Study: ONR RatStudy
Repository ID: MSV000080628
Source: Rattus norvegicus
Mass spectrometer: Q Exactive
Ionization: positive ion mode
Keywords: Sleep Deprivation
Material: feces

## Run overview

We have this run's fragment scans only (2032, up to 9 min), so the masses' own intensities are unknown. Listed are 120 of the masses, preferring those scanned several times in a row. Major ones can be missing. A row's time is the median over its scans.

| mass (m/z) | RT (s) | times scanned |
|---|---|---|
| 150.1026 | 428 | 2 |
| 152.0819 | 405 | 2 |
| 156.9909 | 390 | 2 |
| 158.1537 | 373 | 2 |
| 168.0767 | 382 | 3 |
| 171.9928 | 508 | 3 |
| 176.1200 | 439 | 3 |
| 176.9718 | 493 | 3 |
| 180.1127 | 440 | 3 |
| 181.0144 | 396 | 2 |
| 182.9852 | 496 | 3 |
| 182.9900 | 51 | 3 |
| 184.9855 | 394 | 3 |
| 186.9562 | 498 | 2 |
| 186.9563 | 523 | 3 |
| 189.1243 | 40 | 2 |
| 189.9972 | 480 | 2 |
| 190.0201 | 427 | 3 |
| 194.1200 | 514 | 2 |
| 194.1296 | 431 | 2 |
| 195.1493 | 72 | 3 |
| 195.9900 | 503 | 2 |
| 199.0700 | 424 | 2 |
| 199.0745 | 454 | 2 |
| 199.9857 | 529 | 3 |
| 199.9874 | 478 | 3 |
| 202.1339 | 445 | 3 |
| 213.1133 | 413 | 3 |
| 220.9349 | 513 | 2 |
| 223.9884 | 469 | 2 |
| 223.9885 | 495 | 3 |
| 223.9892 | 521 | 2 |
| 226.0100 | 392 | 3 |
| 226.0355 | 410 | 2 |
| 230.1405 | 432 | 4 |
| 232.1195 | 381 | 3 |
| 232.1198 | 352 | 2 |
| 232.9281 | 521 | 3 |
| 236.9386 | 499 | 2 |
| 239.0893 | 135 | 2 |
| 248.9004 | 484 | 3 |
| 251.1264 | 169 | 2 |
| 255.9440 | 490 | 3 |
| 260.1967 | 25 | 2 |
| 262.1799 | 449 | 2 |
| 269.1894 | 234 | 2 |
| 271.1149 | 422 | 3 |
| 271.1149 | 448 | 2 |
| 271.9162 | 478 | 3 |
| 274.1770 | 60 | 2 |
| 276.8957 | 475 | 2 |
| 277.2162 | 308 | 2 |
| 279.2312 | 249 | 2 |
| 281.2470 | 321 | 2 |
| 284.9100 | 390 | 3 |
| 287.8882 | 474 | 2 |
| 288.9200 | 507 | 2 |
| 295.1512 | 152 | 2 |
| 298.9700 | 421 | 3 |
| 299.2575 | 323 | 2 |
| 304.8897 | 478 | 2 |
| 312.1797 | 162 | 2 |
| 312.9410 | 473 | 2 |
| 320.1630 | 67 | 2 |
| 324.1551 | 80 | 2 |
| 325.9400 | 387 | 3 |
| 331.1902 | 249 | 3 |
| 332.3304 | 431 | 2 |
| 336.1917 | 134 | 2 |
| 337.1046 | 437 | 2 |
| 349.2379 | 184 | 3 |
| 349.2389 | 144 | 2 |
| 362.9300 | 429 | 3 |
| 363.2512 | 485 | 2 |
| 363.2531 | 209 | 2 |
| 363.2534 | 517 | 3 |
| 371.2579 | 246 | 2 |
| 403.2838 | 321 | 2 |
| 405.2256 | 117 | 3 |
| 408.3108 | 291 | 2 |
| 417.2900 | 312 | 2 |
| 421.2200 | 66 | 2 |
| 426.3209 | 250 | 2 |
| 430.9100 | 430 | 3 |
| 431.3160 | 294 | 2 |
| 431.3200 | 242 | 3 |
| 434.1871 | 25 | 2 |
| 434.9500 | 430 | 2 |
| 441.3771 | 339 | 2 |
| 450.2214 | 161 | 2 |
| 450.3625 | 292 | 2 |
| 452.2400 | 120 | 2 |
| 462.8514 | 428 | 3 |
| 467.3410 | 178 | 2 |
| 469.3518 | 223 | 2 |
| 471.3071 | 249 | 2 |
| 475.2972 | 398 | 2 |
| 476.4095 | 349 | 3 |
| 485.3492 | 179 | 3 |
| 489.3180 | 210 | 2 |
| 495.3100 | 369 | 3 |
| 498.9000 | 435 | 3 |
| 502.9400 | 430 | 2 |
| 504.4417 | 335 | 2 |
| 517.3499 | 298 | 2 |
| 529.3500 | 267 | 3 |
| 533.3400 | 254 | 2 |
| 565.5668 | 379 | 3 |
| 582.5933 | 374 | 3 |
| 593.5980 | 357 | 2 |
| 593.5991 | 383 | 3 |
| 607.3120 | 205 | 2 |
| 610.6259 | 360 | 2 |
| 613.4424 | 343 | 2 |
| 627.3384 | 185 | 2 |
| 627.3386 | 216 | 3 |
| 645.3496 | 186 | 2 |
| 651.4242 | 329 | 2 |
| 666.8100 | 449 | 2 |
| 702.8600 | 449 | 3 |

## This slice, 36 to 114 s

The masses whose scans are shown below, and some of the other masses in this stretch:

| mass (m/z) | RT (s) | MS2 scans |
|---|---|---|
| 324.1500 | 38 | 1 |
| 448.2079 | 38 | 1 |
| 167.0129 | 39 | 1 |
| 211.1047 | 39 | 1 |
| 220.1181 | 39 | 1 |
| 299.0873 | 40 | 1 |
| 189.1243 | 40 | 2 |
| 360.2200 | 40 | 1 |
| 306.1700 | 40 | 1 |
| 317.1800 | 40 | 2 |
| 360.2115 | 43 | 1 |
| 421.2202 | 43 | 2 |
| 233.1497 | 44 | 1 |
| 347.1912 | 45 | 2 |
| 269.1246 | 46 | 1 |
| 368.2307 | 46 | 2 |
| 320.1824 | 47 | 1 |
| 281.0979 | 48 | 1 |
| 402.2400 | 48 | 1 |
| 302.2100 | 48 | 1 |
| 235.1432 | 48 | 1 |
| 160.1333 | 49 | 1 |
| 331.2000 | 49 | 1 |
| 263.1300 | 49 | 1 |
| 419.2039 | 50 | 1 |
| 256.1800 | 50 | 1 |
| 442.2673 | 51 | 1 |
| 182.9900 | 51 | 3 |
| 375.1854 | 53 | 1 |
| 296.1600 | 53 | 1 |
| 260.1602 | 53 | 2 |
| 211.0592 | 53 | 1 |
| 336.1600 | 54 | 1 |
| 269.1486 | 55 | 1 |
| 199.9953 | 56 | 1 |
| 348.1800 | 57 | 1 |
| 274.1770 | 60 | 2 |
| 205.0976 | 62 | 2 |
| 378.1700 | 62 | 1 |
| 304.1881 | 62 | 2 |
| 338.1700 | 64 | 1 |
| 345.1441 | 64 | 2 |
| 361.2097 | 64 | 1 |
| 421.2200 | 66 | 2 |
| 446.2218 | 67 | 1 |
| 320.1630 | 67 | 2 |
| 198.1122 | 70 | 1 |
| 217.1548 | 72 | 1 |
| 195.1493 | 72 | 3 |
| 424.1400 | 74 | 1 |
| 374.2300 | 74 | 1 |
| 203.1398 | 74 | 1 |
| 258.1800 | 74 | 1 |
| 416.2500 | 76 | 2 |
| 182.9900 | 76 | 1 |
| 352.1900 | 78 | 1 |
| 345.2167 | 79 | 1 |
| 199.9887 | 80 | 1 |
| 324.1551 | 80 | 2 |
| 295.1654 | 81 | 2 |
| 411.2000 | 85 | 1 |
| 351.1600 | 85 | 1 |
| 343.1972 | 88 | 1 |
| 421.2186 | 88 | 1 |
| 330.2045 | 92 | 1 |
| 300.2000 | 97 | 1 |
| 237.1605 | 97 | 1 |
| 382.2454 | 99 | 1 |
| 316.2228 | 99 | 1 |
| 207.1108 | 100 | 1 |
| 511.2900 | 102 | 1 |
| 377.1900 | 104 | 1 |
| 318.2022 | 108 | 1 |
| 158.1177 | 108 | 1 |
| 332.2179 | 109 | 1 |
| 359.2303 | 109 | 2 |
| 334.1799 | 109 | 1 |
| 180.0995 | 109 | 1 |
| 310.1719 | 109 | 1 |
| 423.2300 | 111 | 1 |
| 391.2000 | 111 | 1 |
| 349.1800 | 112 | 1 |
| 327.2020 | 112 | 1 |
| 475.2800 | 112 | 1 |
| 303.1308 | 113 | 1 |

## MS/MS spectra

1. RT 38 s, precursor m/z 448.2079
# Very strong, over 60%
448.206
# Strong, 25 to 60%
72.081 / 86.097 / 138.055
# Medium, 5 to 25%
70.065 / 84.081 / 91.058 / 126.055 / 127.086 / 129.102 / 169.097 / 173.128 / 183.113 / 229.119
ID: Low-mass fragments fit 86.097 C5H12N+, 84.081 C5H10N+, 72.081 C4H10N+, 70.065 C4H8N+. Possible markers: 86.097 (leucine or isoleucine immonium), 84.081 (lysine or pipecolate immonium), 70.065 (proline immonium). Ranked ion formulas (unconfirmed): C22H30N3O7+, score 0.26. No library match.

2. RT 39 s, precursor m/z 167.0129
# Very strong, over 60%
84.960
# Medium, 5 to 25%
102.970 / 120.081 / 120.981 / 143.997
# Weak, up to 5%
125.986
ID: Likely calcium adduct ion: CaC5H7N2O2+. (p = 0.86)

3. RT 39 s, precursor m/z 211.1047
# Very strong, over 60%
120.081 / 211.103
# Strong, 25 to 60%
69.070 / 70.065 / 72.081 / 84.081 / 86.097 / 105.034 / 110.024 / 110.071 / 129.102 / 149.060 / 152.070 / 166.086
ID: Low-mass fragments fit 86.097 C5H12N+, 84.081 C5H10N+, 72.081 C4H10N+, 70.065 C4H8N+, 69.070 C5H9+. Possible markers: 86.097 (leucine or isoleucine immonium), 84.081 (lysine or pipecolate immonium), 70.065 (proline immonium). No formula scored well. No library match.

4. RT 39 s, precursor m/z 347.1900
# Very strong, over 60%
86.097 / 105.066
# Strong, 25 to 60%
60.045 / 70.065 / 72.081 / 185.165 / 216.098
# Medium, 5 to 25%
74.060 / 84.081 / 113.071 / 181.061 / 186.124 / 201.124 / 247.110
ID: [M+H]+ of C14H26N4O6; a weak lead is Ser-Gln-Ile, CCC(C)C(NC(=O)C(CCC(N)=O)NC(=O)C(N)CO)C(=O)O or something close to it. (p = 0.51).
Assigned peaks: 60.045: C2H6NO+; 70.065: C4H8N+; 72.081: C4H10N+; 74.060: C3H8NO+; 84.081: C5H10N+; 86.097: C5H12N+; 105.066: C3H9N2O2+; 113.071: C5H9N2O+; 181.061: C8H9N2O3+; 185.165: C10H21N2O+; 186.124: C8H16N3O2+; 201.124: C9H17N2O3+; 216.098: C8H14N3O4+
Structure candidates for C14H26N4O6 [M+H]+, most likely first: Ser-Gln-Ile, CCC(C)C(NC(=O)C(CCC(N)=O)NC(=O)C(N)CO)C(=O)O 0.12; Gln-Ser-Ile, CCC(C)C(NC(=O)C(CO)NC(=O)C(N)CCC(N)=O)C(=O)O 0.05; Ser-Gln-Leu, CC(C)CC(NC(=O)C(CCC(N)=O)NC(=O)C(N)CO)C(=O)O 0.04; Gln-Ser-Leu, CC(C)CC(NC(=O)C(CO)NC(=O)C(N)CCC(N)=O)C(=O)O 0.03; other 0.76

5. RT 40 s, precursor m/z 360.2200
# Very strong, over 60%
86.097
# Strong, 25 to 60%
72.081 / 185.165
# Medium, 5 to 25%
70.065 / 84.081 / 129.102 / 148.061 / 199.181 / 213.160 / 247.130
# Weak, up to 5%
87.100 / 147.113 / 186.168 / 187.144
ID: Low-mass fragments fit 86.097 C5H12N+, 84.081 C5H10N+, 72.081 C4H10N+, 70.065 C4H8N+. Possible markers: 84.081 (lysine or pipecolate immonium). No formula scored well. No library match.

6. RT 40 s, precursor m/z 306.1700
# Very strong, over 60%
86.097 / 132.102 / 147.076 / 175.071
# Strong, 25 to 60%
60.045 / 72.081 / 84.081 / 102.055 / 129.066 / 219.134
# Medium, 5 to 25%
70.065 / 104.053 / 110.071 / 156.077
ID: Low-mass fragments fit 129.066 C5H9N2O2+, 102.055 C4H8NO2+, 86.097 C5H12N+, 84.081 C5H10N+, 72.081 C4H10N+, 70.065 C4H8N+, 60.045 C2H6NO+. Possible markers: 86.097 (leucine or isoleucine immonium), 84.081 (lysine or pipecolate immonium), 70.065 (proline immonium). No formula scored well. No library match.

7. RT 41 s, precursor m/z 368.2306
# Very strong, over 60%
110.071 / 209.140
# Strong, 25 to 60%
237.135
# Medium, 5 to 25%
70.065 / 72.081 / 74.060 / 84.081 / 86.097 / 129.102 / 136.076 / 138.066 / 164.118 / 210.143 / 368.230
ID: Ion C17H30N5O4+, likely [M+H]+ of C17H29N5O4; structure open. (p = 0.98).
Assigned peaks: 70.065: C4H8N+; 72.081: C4H10N+; 74.060: C3H8NO+; 84.081: C5H10N+; 86.097: C5H12N+; 110.071: C5H8N3+; 129.102: C6H13N2O+; 136.076: C8H10NO+; 138.066: C6H8N3O+; 164.118: C9H14N3+; 209.140: C10H17N4O+; 237.135: C11H17N4O2+; 368.230: C17H30N5O4+ (precursor)
Structure candidates for C17H29N5O4 [M+H]+, most likely first: CCC(C)C(NC(=O)C(NC(=O)C(N)Cc1cnc[nH]1)C(C)C)C(=O)O 0.17; CC(C)CC(NC(=O)C(NC(=O)C(N)Cc1cnc[nH]1)C(C)C)C(=O)O 0.06; other 0.77

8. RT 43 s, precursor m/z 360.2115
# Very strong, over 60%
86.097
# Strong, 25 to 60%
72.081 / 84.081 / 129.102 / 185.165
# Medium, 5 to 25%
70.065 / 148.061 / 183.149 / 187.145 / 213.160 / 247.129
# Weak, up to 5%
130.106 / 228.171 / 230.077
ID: Ion C16H30N3O6+, likely [M+H]+ of C16H29N3O6; structure open. (p = 0.99).
Assigned peaks: 70.065: C4H8N+; 72.081: C4H10N+; 84.081: C5H10N+; 86.097: C5H12N+; 129.102: C6H13N2O+; 148.061: C5H10NO4+; 183.149: C10H19N2O+; 185.165: C10H21N2O+; 187.145: C9H19N2O2+; 213.160: C11H21N2O2+; 228.171: C11H22N3O2+; 230.077: C8H12N3O5+; 247.129: C10H19N2O5+
Structure candidates for C16H29N3O6 [M+H]+, most likely first: Val-Ile-Glu, CCC(C)C(NC(=O)C(N)C(C)C)C(=O)NC(CCC(=O)O)C(=O)O 0.06; Leu-Val-Glu, CC(C)CC(N)C(=O)NC(C(=O)NC(CCC(=O)O)C(=O)O)C(C)C 0.04; Ile-Val-Glu, CCC(C)C(N)C(=O)NC(C(=O)NC(CCC(=O)O)C(=O)O)C(C)C 0.04; other 0.86

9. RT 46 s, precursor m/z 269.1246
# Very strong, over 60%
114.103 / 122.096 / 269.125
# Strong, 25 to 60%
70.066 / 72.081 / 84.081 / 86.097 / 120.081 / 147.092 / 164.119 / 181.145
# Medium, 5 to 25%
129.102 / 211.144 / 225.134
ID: Mass differences fit CO2 to 225.134. Low-mass fragments fit 147.092 C9H11N2+, 122.096 C8H12N+, 120.081 C8H10N+, 86.097 C5H12N+, 84.081 C5H10N+, 72.081 C4H10N+, 70.066 C4H8N+. Possible markers: 120.081 (phenylalanine immonium), 86.097 (leucine or isoleucine immonium), 84.081 (lysine or pipecolate immonium). Ranked ion formulas (unconfirmed): C11H17N4O4+, score 0.41. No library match.

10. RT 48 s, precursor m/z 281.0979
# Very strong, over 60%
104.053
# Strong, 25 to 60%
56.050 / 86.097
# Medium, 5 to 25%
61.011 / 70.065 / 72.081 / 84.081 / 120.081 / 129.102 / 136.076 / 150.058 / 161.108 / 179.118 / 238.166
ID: [M+H]+ of C10H20N2O3S2; probably H-met-met-oh, CSCCC(N)C(=O)NC(CCSC)C(=O)O or a near isomer. (p = 0.73).
Assigned peaks: 56.050: C3H6N+; 61.011: C2H5S+; 70.065: C4H8N+; 72.081: C4H10N+; 84.081: C5H10N+; 86.097: C5H12N+; 104.053: C4H10NS+; 120.081: C8H10N+; 129.102: C6H13N2O+; 136.076: C8H10NO+; 150.058: C5H12NO2S+; 161.108: C10H13N2+; 179.118: C10H15N2O+

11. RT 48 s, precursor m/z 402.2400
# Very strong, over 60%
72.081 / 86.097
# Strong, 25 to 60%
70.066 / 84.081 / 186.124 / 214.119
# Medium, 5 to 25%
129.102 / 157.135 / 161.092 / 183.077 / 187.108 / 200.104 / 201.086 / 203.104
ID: Low-mass fragments fit 161.092 C6H13N2O3+, 157.135 C8H17N2O+, 86.097 C5H12N+, 84.081 C5H10N+, 72.081 C4H10N+, 70.066 C4H8N+. Possible markers: 86.097 (leucine or isoleucine immonium), 84.081 (lysine or pipecolate immonium), 70.066 (proline immonium). Ranked ion formulas (unconfirmed): C22H32N3O4+, score 0.18. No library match.

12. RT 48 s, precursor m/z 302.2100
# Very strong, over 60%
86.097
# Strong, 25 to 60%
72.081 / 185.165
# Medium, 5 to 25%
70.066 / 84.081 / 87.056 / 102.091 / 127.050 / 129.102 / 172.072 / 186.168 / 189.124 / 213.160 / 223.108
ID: Best ion formula, uncertain: C14H28N3O4+. (p = 0.63).
Assigned peaks: 70.066: C4H8N+; 72.081: C4H10N+; 84.081: C5H10N+; 86.097: C5H12N+; 87.056: C3H7N2O+; 102.091: C5H12NO+; 127.050: C5H7N2O2+; 129.102: C6H13N2O+; 172.072: C6H10N3O3+; 185.165: C10H21N2O+; 189.124: C8H17N2O3+; 213.160: C11H21N2O2+ (loss of C3H7NO2)
Structure candidates for C14H27N3O4 [M+H]+, most likely first: Leu-Val-Ala, CC(C)CC(N)C(=O)NC(C(=O)NC(C)C(=O)O)C(C)C 0.09; Leu-Ala-Val, CC(C)CC(N)C(=O)NC(C)C(=O)NC(C(=O)O)C(C)C 0.08; Ile-Val-Ala, CCC(C)C(N)C(=O)NC(C(=O)NC(C)C(=O)O)C(C)C 0.06; Val-Leu-Ala, CC(C)CC(NC(=O)C(N)C(C)C)C(=O)NC(C)C(=O)O 0.06; Val-Ile-Ala, CCC(C)C(NC(=O)C(N)C(C)C)C(=O)NC(C)C(=O)O 0.06; other 0.65

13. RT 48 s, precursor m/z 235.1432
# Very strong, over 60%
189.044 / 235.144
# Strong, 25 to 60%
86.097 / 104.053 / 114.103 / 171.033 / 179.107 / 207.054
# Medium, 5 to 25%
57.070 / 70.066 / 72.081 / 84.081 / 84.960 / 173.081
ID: Best ion formula, uncertain: C13H19N2O2+. A better scan would help confirm this.

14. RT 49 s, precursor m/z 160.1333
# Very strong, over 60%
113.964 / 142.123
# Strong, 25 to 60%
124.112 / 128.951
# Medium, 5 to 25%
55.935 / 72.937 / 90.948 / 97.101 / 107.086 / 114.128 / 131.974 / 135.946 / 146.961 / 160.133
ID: Mass differences fit H2O to 142.123, 2 H2O to 124.112, CH2O2 to 114.128. Low-mass fragments fit 114.128 C7H16N+, 97.101 C7H13+. No formula scored well. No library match.

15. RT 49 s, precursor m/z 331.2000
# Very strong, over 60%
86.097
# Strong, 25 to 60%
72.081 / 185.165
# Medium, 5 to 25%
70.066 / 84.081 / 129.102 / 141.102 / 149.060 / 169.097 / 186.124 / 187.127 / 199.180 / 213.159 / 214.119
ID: [M+H]+ of C14H26N4O5; a weak lead is Asn-Val-Val, CC(C)C(NC(=O)C(NC(=O)C(N)CC(N)=O)C(C)C)C(=O)O or something close to it. (p = 0.52).
Assigned peaks: 70.066: C4H8N+; 72.081: C4H10N+; 84.081: C5H10N+; 86.097: C5H12N+; 129.102: C6H13N2O+; 141.102: C7H13N2O+; 149.060: C9H9O2+; 169.097: C8H13N2O2+; 185.165: C10H21N2O+; 186.124: C8H16N3O2+; 199.180: C11H23N2O+; 213.159: C11H21N2O2+; 214.119: C9H16N3O3+
Structure candidates for C14H26N4O5 [M+H]+, most likely first: Asn-Val-Val, CC(C)C(NC(=O)C(NC(=O)C(N)CC(N)=O)C(C)C)C(=O)O 0.37; other 0.63

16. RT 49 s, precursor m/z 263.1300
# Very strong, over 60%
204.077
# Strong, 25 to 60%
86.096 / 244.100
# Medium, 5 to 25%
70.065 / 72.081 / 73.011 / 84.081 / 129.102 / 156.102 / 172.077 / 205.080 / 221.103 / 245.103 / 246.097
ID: Low-mass fragments fit 84.081 C5H10N+, 72.081 C4H10N+, 70.065 C4H8N+. Possible markers: 84.081 (lysine or pipecolate immonium), 70.065 (proline immonium). No formula scored well. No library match.

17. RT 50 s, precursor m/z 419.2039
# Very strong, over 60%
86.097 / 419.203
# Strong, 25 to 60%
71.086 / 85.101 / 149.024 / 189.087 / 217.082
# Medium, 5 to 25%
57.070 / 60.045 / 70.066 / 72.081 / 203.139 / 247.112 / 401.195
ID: Mass differences fit H2O to 401.195. Low-mass fragments fit 86.097 C5H12N+, 85.101 C6H13+, 72.081 C4H10N+, 71.086 C5H11+, 70.066 C4H8N+, 60.045 C2H6NO+, 57.070 C4H9+. Possible markers: 86.097 (leucine or isoleucine immonium), 70.066 (proline immonium). No formula scored well. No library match.

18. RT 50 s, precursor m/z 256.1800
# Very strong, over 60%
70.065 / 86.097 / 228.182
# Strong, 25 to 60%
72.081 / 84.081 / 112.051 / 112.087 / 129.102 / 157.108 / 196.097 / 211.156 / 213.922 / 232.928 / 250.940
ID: Low-mass fragments fit 86.097 C5H12N+, 84.081 C5H10N+, 72.081 C4H10N+, 70.065 C4H8N+. Possible markers: 86.097 (leucine or isoleucine immonium), 84.081 (lysine or pipecolate immonium), 70.065 (proline immonium). No formula scored well. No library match.

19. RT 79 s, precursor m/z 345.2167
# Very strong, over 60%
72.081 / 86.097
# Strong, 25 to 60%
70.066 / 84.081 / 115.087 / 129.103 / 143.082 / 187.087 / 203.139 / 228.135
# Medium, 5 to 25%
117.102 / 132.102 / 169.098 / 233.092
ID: Ranked ion formulas (unconfirmed): C20H29N2O3+, score 0.56. Top candidate: [M+H]+ of C20H28N2O3. Assuming C20H29N2O3+: assigned product ions: 233.092 C12H13N2O3+, 203.139 C9H19N2O3+, 187.087 C11H11N2O+, 169.098 C8H13N2O2+, 143.082 C6H11N2O2+, 132.102 C6H14NO2+, 129.103 C6H13N2O+, 117.102 C5H13N2O+, 115.087 C5H11N2O+, 86.097 C5H12N+, 84.081 C5H10N+, 72.081 C4H10N+, 70.066 C4H8N+. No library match.

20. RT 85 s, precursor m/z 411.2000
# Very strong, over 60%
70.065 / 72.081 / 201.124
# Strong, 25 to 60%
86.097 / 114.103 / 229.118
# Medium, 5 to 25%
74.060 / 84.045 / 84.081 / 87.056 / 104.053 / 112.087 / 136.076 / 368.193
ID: Mass differences fit HNCO to 368.193. Low-mass fragments fit 112.087 C5H10N3+, 87.056 C3H7N2O+, 86.097 C5H12N+, 84.081 C5H10N+, 84.045 C4H6NO+, 74.060 C3H8NO+, 72.081 C4H10N+, 70.065 C4H8N+. Possible markers: 86.097 (leucine or isoleucine immonium), 70.065 (proline immonium). No formula scored well. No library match.

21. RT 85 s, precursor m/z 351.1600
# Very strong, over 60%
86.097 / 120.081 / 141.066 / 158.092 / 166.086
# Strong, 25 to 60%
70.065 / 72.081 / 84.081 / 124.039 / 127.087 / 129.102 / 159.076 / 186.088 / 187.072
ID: Low-mass fragments fit 159.076 C6H11N2O3+, 141.066 C6H9N2O2+, 120.081 C8H10N+, 86.097 C5H12N+, 84.081 C5H10N+, 72.081 C4H10N+, 70.065 C4H8N+. Possible markers: 120.081 (phenylalanine immonium), 86.097 (leucine or isoleucine immonium), 84.081 (lysine or pipecolate immonium). No formula scored well. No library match.

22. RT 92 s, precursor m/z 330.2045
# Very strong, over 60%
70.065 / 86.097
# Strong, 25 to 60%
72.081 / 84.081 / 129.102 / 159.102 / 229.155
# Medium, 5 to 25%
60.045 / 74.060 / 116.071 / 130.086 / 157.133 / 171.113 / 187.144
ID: Ion C15H28N3O5+, likely [M+H]+ of C15H27N3O5; structure open. A better scan would help confirm this. (p = 0.73).
Assigned peaks: 60.045: C2H6NO+; 70.065: C4H8N+; 72.081: C4H10N+; 74.060: C3H8NO+; 84.081: C5H10N+; 86.097: C5H12N+; 116.071: C5H10NO2+; 129.102: C6H13N2O+; 130.086: C6H12NO2+; 157.133: C8H17N2O+; 159.102: C8H15O3+; 171.113: C8H15N2O2+; 187.144: C9H19N2O2+; 229.155: C11H21N2O3+
Structure candidates for C15H27N3O5 [M+H]+, most likely first: Thr-Ile-Pro, CCC(C)C(NC(=O)C(N)C(C)O)C(=O)N1CCCC1C(=O)O 0.12; Thr-Leu-Pro, CC(C)CC(NC(=O)C(N)C(C)O)C(=O)N1CCCC1C(=O)O 0.07; other 0.81

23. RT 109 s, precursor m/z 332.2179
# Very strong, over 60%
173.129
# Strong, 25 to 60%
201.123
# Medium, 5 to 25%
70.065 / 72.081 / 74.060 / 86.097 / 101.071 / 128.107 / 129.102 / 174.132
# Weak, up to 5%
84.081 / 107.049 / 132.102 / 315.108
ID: Ion C15H30N3O5+, likely [M+H]+ of C15H29N3O5; structure open. (p = 0.96).
Assigned peaks: 70.065: C4H8N+; 72.081: C4H10N+; 74.060: C3H8NO+; 84.081: C5H10N+; 86.097: C5H12N+; 101.071: C4H9N2O+; 107.049: C7H7O+; 128.107: C7H14NO+; 129.102: C6H13N2O+; 132.102: C6H14NO2+; 173.129: C8H17N2O2+; 201.123: C9H17N2O3+
Structure candidates for C15H29N3O5 [M+H]+, most likely first: Thr-Val-Leu, CC(C)CC(NC(=O)C(NC(=O)C(N)C(C)O)C(C)C)C(=O)O 0.20; Thr-Val-Ile, CCC(C)C(NC(=O)C(NC(=O)C(N)C(C)O)C(C)C)C(=O)O 0.14; other 0.66

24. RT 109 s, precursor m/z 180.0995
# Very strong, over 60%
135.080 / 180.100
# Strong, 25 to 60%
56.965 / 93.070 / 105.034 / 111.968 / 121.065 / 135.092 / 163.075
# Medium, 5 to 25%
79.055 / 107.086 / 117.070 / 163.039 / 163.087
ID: Low-mass fragments fit 135.092 C8H11N2+. No formula scored well. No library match.

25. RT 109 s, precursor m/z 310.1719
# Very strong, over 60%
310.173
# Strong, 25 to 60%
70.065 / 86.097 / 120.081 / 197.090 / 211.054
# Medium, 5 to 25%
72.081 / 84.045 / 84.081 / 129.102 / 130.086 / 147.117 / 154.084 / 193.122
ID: Ion C13H25N3NaO4+, likely [M+Na]+ of C13H25N3O4; structure open. (p = 0.84).
Assigned peaks: 70.065: C4H8N+; 72.081: C4H10N+; 84.045: C4H6NO+; 84.081: C5H10N+; 86.097: C5H12N+; 120.081: C8H10N+; 129.102: C6H13N2O+; 130.086: C6H12NO2+; 147.117: C11H15+; 154.084: C6H13NNaO2+; 193.122: C12H17O2+; 197.090: C7H14N2NaO3+; 310.173: C13H25N3NaO4+ (precursor)

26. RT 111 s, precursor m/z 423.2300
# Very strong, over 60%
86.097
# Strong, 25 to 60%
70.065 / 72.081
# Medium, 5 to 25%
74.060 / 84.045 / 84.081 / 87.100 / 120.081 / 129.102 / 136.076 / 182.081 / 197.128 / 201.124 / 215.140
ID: Low-mass fragments fit 120.081 C8H10N+, 86.097 C5H12N+, 84.081 C5H10N+, 84.045 C4H6NO+, 74.060 C3H8NO+, 72.081 C4H10N+, 70.065 C4H8N+. Possible markers: 86.097 (leucine or isoleucine immonium), 84.081 (lysine or pipecolate immonium), 70.065 (proline immonium). No formula scored well. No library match.

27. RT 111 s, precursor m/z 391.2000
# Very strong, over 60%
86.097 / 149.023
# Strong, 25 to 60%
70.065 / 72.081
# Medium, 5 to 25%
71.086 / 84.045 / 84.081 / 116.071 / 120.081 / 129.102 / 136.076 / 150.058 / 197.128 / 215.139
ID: Low-mass fragments fit 120.081 C8H10N+, 116.071 C5H10NO2+, 86.097 C5H12N+, 84.081 C5H10N+, 84.045 C4H6NO+, 72.081 C4H10N+, 71.086 C5H11+, 70.065 C4H8N+. Possible markers: 86.097 (leucine or isoleucine immonium), 84.081 (lysine or pipecolate immonium), 70.065 (proline immonium). No formula scored well. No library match.

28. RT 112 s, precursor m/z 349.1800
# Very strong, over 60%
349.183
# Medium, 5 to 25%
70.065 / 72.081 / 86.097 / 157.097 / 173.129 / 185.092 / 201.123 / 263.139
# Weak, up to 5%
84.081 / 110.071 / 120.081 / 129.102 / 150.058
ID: Low-mass fragments fit 120.081 C8H10N+, 86.097 C5H12N+, 84.081 C5H10N+, 72.081 C4H10N+, 70.065 C4H8N+. Possible markers: 120.081 (phenylalanine immonium), 86.097 (leucine or isoleucine immonium), 70.065 (proline immonium). Ranked ion formulas (unconfirmed): C15H29N2O5S+, score 0.14. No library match.

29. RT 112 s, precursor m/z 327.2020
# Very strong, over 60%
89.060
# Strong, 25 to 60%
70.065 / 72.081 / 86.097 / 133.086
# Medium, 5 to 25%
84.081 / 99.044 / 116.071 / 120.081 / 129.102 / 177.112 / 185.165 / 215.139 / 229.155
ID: Low-mass fragments fit 120.081 C8H10N+, 116.071 C5H10NO2+, 89.060 C4H9O2+, 86.097 C5H12N+, 84.081 C5H10N+, 72.081 C4H10N+, 70.065 C4H8N+. Possible markers: 89.060 (polyethylene glycol unit), 86.097 (leucine or isoleucine immonium), 70.065 (proline immonium). Ranked ion formulas (unconfirmed): C15H27N4O4+, score 0.25. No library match.

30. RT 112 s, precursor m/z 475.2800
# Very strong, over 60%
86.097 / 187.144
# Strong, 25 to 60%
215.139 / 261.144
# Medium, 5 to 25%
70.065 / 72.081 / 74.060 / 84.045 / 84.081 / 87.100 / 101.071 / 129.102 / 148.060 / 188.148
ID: Ion C21H39N4O8+, likely [M+H]+ of C21H38N4O8; structure open. (p = 0.89).
Assigned peaks: 70.065: C4H8N+; 72.081: C4H10N+; 74.060: C3H8NO+; 84.045: C4H6NO+; 84.081: C5H10N+; 86.097: C5H12N+; 101.071: C4H9N2O+; 129.102: C6H13N2O+; 148.060: C5H10NO4+; 187.144: C9H19N2O2+; 215.139: C10H19N2O3+; 261.144: C11H21N2O5+

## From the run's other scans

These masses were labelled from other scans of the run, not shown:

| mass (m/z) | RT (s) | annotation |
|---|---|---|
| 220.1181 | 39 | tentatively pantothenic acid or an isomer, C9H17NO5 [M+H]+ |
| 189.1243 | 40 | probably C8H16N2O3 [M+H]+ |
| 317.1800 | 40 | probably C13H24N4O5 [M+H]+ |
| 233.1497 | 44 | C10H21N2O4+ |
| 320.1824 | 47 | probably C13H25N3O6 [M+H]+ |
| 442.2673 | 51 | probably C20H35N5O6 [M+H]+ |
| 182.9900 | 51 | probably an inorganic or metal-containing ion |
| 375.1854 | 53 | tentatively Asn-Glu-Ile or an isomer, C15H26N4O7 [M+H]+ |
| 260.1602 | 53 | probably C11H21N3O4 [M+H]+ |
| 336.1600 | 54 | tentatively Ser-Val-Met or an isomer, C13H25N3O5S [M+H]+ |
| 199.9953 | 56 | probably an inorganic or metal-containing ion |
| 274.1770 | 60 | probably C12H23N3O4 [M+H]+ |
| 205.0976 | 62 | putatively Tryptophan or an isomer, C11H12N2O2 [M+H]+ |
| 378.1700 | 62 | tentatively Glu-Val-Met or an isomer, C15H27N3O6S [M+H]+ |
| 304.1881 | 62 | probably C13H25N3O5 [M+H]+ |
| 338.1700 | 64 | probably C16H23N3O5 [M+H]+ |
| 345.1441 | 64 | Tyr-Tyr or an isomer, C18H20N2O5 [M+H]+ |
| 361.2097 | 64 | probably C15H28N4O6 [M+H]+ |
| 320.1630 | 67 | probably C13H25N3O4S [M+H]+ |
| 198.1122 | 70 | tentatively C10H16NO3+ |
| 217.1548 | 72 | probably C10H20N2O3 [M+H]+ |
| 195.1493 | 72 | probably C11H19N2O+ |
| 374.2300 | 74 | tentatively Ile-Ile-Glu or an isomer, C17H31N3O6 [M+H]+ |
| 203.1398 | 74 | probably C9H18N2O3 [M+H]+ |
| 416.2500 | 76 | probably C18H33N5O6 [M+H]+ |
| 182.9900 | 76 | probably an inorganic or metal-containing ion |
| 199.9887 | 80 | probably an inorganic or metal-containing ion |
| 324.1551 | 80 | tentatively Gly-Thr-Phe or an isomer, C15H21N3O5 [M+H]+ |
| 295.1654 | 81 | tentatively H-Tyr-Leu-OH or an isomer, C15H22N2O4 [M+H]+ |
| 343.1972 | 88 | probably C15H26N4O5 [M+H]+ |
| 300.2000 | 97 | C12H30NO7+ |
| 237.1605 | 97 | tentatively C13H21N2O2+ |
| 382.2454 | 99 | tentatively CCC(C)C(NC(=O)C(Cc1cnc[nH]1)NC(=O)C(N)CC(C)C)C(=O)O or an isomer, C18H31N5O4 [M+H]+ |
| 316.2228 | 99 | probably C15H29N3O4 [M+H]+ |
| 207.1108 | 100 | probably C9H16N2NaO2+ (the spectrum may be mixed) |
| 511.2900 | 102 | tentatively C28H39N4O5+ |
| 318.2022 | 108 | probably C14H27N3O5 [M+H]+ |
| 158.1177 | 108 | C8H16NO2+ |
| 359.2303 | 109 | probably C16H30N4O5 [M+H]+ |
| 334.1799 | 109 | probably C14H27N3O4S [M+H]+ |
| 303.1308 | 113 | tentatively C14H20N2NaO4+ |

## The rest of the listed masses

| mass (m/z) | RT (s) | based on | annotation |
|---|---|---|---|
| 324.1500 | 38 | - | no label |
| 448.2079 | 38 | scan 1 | no label |
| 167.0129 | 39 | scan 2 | probably a calcium adduct ion |
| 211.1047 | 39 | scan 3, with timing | probably [M+Na]+ of the molecule that gives 189.1243 (C8H16N2O3) |
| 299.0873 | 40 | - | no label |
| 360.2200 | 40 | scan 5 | no label |
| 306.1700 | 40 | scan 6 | no label |
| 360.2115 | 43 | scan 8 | probably C16H29N3O6 [M+H]+ |
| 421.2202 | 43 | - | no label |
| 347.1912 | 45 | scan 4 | tentatively Ser-Gln-Ile or an isomer, C14H26N4O6 [M+H]+ |
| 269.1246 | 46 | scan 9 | no label |
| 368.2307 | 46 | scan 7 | probably C17H29N5O4 [M+H]+ |
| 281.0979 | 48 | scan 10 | likely H-met-met-oh or an isomer, C10H20N2O3S2 [M+H]+ |
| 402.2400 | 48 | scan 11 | no label |
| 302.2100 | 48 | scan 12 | tentatively C14H28N3O4+ |
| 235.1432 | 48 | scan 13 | tentatively C13H19N2O2+ |
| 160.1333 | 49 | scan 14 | no label |
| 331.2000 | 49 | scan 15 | tentatively Asn-Val-Val or an isomer, C14H26N4O5 [M+H]+ |
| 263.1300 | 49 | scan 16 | no label |
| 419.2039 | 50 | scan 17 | no label |
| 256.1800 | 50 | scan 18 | no label |
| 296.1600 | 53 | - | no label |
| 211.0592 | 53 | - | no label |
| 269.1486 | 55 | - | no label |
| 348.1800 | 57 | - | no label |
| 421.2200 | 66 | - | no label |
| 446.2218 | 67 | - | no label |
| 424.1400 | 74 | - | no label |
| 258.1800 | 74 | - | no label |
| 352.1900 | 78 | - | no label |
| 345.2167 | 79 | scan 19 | no label |
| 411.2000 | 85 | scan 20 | no label |
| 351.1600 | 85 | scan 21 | no label |
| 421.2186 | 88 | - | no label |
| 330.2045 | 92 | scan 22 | probably C15H27N3O5 [M+H]+ |
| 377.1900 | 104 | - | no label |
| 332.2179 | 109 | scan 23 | probably C15H29N3O5 [M+H]+ |
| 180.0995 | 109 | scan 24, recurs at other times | no label (perhaps background, or a peak's tail) |
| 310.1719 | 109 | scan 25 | probably C13H25N3O4 [M+Na]+ |
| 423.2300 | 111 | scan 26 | no label |
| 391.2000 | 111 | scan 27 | no label |
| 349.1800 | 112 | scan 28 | no label |
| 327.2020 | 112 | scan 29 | no label |
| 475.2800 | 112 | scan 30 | probably C21H38N4O8 [M+H]+ |

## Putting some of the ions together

- At 40 s, 2 masses probably come from one molecule, C8H16N2O3: 189.1243 [M+H]+ and 211.1047 [M+Na]+.